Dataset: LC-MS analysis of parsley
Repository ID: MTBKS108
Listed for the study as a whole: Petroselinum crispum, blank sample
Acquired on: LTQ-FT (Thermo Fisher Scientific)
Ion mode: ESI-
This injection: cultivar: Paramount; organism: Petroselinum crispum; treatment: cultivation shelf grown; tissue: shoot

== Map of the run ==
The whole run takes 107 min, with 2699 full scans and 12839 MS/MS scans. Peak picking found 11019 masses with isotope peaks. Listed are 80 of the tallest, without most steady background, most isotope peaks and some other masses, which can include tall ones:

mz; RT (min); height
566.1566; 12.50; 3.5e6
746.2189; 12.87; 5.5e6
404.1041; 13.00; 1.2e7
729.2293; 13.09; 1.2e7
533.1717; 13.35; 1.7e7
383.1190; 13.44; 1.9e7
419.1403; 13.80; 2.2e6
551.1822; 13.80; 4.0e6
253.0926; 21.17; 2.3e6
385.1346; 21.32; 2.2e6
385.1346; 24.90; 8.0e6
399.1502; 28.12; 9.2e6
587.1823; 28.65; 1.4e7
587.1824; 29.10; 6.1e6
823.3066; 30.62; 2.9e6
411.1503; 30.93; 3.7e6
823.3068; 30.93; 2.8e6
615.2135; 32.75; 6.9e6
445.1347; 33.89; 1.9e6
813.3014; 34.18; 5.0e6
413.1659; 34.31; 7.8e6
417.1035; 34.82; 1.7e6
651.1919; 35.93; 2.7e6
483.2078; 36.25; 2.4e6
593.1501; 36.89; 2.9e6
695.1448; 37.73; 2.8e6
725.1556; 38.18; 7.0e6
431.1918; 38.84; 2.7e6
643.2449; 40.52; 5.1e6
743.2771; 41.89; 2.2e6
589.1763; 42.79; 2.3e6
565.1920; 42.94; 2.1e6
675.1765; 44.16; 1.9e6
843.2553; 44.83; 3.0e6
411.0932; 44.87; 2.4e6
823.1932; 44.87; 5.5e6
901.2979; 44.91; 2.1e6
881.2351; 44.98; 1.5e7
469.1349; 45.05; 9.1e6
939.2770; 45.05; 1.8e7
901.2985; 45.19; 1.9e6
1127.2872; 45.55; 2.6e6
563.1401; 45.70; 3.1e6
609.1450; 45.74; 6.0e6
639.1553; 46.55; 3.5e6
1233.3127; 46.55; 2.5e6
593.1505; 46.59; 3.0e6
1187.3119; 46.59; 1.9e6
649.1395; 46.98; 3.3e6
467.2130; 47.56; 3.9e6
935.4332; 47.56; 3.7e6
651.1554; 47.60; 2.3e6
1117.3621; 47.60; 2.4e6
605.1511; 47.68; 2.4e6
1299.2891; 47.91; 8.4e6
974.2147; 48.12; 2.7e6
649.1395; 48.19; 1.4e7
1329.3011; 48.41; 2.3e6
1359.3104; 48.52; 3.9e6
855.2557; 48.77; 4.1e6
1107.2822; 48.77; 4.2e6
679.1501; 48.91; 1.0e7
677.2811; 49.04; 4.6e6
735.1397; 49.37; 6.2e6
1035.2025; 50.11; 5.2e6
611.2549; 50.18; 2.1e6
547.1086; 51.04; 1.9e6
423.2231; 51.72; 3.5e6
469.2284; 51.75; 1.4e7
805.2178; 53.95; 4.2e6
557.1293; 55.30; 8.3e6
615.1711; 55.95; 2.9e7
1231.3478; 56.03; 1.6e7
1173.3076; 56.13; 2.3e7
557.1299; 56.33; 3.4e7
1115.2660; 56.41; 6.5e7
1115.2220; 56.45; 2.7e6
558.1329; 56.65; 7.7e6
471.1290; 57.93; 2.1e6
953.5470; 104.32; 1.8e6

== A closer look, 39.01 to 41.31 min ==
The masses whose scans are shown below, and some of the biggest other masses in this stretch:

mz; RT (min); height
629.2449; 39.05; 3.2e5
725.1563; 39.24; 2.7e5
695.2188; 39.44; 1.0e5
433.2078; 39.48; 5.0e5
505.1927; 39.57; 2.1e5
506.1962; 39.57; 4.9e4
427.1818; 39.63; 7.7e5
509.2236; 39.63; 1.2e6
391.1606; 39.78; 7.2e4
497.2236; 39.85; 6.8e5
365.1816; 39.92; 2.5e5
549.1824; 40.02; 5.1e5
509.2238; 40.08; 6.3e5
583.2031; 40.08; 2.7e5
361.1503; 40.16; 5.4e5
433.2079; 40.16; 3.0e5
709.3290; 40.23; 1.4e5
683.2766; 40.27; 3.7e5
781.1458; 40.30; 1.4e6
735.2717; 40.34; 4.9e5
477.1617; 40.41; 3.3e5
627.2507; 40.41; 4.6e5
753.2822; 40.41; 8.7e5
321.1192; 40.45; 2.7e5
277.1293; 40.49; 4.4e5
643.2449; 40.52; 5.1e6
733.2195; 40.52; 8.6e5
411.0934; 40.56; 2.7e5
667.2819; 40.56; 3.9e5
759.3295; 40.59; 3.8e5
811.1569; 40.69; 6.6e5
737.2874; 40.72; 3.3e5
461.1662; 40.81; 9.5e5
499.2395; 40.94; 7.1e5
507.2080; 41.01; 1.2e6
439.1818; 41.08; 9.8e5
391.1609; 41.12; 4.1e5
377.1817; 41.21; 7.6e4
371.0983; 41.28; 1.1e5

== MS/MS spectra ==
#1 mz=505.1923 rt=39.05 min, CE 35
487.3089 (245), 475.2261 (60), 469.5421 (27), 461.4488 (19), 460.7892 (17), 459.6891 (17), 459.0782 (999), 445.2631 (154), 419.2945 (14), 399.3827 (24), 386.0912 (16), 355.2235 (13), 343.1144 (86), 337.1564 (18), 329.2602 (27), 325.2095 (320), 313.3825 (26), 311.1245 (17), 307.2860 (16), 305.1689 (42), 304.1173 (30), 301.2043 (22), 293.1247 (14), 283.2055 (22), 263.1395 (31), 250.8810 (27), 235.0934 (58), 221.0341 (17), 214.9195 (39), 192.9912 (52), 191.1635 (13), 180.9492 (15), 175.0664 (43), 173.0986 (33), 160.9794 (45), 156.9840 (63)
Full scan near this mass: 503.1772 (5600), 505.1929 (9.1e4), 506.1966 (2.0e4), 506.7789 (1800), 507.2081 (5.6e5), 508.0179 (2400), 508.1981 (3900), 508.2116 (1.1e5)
Ion formula probably C22H33O13-. This scan alone may not settle the call. Some main peaks are unassigned, so the spectrum may be mixed.

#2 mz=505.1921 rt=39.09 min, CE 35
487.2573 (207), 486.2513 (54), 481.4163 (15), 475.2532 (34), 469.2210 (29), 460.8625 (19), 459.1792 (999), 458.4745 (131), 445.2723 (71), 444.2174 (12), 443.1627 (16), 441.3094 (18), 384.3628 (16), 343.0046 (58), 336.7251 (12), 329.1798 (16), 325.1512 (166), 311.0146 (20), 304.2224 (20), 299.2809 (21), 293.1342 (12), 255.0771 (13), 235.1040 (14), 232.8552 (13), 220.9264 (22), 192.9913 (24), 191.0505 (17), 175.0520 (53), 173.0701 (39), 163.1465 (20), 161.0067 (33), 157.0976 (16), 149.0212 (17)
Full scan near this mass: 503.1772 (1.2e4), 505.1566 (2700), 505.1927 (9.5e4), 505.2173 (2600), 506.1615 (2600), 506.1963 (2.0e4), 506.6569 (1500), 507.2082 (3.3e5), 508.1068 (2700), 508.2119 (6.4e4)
Ion formula probably C22H33O13-.

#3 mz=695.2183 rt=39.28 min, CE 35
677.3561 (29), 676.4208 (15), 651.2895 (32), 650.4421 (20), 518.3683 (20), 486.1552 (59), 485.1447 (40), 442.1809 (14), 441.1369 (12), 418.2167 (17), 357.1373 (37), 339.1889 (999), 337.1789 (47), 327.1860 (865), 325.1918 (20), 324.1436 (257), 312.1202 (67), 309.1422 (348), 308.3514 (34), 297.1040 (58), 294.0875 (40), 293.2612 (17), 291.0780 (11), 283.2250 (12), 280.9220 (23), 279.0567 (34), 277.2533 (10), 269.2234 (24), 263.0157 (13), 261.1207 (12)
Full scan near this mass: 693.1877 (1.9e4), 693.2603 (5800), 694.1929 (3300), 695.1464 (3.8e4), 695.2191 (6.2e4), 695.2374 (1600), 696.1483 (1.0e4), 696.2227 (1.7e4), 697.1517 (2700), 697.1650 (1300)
Ion formula C32H39O17-; adduct and structure open. This scan alone may not settle the call. Some main peaks are unassigned, so the spectrum may be mixed.

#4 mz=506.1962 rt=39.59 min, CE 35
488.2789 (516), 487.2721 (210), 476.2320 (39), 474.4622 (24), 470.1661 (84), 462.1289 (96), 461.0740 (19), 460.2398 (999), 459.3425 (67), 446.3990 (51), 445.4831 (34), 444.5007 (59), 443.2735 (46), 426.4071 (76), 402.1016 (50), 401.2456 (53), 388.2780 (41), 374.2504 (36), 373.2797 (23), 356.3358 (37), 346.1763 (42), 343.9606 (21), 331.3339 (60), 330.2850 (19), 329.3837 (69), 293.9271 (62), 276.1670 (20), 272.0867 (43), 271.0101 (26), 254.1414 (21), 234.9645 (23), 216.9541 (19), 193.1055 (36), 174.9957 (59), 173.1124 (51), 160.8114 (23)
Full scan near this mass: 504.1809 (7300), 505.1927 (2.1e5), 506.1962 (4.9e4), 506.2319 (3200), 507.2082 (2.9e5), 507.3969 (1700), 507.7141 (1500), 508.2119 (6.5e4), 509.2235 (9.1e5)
Ion formula probably C22H33O13-. The selected precursor is its M+1 isotope peak.

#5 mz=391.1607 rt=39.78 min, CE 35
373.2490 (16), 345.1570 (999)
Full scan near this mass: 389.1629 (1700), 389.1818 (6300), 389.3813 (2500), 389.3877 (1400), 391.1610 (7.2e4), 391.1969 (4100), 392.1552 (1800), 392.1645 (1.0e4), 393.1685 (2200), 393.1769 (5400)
Ion formula probably C17H27O10-. This scan alone may not settle the call.
Peaks:
- m/z 345.1570 C16H25O8-

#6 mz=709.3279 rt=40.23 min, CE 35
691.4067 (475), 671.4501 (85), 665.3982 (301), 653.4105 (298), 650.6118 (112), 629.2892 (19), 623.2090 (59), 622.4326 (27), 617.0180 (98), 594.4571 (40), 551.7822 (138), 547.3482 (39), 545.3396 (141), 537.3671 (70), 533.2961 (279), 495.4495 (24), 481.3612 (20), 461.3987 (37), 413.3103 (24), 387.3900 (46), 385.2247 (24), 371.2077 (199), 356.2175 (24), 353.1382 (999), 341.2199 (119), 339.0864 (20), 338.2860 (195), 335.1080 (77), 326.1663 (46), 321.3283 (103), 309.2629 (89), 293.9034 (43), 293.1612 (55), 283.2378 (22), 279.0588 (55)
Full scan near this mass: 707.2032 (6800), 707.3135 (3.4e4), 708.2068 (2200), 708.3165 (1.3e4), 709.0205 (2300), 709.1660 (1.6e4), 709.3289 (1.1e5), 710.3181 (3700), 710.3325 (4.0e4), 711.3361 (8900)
Ion formula probably C32H53O17-.

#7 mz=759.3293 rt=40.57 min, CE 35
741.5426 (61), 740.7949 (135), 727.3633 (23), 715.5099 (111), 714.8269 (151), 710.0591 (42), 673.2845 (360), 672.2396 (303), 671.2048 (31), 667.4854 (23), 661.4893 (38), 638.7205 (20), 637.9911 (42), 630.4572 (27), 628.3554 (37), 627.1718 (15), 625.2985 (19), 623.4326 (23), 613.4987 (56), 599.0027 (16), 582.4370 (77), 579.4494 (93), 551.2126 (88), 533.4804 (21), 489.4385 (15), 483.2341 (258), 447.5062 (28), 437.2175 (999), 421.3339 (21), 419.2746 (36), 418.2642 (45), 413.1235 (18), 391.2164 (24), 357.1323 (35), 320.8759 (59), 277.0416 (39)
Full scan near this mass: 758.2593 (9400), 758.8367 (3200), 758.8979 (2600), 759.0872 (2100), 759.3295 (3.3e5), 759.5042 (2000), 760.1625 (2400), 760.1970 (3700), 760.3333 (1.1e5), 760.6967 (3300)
Ranked ion formulas (unconfirmed): C45H47N2O9- 0.17.

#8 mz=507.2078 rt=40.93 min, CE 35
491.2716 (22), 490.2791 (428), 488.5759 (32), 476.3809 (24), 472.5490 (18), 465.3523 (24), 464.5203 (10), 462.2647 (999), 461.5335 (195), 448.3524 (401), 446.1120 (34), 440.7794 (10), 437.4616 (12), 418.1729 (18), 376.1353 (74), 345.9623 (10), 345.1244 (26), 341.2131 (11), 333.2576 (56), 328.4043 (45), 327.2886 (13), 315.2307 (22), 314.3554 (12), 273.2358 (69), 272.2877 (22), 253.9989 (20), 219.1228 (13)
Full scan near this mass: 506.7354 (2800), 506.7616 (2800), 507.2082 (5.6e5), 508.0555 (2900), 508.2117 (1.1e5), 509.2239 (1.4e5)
Ion formula probably C22H35O13-. Another ion of the same compound would help confirm this. Some main peaks are unassigned, so the spectrum may be mixed.

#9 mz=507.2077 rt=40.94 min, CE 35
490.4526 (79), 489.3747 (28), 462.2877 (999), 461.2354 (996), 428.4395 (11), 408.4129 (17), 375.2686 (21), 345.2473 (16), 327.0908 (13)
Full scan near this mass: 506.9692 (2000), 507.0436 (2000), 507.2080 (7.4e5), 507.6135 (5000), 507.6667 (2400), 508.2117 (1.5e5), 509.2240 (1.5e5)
Ion formula probably C22H35O13-. This scan alone may not settle the call. Some main peaks are unassigned, so the spectrum may be mixed.

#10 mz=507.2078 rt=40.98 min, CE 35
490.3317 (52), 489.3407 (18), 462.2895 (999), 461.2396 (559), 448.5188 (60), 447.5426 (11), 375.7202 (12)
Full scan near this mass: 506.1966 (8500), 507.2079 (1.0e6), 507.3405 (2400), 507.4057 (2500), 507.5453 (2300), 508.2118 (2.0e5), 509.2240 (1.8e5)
Ion formula probably C22H35O13-. This scan alone may not settle the call. Some main peaks are unassigned, so the spectrum may be mixed.

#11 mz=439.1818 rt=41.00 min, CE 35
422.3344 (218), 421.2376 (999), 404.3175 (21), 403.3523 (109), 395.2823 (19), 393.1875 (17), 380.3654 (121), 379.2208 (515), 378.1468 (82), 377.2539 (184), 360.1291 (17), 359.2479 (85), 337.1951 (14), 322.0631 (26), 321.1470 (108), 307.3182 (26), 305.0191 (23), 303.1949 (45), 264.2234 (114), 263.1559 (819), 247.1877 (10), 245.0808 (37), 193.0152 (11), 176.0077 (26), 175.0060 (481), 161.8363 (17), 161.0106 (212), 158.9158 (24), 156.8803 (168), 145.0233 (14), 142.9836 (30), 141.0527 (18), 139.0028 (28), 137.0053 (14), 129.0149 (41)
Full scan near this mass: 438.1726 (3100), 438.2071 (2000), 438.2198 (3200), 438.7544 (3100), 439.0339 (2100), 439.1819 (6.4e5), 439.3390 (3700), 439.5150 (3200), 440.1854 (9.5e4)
Ion formula probably C18H31O12-. This scan alone may not settle the call. Some main peaks are unassigned, so the spectrum may be mixed.

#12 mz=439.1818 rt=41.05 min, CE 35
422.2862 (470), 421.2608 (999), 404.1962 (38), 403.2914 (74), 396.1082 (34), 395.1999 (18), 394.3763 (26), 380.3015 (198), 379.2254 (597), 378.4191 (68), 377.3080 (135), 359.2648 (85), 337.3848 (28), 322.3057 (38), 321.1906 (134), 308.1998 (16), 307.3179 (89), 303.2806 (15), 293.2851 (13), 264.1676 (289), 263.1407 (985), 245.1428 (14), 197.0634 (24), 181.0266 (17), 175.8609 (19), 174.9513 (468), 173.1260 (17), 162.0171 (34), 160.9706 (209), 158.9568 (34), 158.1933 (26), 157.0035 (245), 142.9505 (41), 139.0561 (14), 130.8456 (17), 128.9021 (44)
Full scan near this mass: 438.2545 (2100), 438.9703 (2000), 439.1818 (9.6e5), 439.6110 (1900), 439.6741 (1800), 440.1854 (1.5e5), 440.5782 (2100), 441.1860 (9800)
Ion formula probably C18H31O12-. This scan alone may not settle the call. Some main peaks are unassigned, so the spectrum may be mixed.

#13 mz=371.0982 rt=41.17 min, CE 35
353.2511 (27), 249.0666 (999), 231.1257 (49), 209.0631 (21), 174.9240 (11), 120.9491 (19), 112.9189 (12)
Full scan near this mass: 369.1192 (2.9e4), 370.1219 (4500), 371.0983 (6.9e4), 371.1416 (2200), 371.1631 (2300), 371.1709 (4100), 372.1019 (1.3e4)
Ion formula C16H19O10-; adduct and structure open. This scan alone may not settle the call. Some main peaks are unassigned, so the spectrum may be mixed.

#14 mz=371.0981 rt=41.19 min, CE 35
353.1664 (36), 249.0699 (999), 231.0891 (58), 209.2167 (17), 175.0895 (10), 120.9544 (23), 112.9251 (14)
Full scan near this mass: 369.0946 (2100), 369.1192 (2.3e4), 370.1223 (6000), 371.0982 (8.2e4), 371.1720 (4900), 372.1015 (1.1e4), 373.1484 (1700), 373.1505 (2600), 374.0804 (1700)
Ion formula C16H19O10-; adduct and structure open. This scan alone may not settle the call. Some main peaks are unassigned, so the spectrum may be mixed.

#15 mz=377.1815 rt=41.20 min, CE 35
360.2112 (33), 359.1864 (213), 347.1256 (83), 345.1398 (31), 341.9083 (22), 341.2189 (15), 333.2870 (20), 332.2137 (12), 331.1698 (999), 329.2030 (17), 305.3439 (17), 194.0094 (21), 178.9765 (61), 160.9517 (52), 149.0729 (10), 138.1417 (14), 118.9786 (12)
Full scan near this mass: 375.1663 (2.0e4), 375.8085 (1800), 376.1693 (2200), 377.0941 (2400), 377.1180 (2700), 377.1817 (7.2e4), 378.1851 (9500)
Ion formula probably C17H29O9-. Some main peaks are unassigned, so the spectrum may be mixed.

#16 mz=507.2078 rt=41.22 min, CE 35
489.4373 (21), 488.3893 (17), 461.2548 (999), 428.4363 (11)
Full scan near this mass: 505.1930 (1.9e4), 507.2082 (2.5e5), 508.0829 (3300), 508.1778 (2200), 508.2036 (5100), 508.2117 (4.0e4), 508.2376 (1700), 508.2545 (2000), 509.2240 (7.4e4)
Ion formula probably C22H35O13-. This scan alone may not settle the call. Some main peaks are unassigned, so the spectrum may be mixed.

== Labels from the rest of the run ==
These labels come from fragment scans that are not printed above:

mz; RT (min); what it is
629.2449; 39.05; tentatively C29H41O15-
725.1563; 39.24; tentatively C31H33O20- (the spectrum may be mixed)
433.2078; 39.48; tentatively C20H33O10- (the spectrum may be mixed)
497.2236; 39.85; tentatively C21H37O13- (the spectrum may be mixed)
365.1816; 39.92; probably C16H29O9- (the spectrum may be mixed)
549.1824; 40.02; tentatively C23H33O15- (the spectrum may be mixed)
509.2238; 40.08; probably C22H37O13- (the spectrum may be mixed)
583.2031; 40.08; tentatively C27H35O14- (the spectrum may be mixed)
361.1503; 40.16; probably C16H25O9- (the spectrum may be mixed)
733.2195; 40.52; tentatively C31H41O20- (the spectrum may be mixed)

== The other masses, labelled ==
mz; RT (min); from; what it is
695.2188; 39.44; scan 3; probably C32H39O17- (the spectrum may be mixed)
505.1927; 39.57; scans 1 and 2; tentatively C22H33O13- (the spectrum may be mixed)
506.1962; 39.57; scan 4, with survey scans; probably an isotope peak of 505.1927
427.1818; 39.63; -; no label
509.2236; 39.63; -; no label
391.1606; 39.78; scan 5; tentatively C17H27O10-
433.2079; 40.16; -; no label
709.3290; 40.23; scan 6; tentatively C32H53O17-
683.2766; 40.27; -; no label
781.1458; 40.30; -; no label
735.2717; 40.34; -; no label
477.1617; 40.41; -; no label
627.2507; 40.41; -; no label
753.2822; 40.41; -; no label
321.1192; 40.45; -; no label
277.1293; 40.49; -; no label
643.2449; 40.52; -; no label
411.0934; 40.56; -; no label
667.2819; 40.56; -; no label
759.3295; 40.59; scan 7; no label
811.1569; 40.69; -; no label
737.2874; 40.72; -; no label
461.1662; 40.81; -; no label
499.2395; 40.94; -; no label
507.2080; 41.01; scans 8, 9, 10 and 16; tentatively C22H35O13- (the spectrum may be mixed)
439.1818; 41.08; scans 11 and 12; tentatively C18H31O12- (the spectrum may be mixed)
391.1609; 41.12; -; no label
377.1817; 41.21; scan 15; tentatively C17H29O9- (the spectrum may be mixed)
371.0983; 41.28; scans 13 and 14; probably C16H19O10- (the spectrum may be mixed)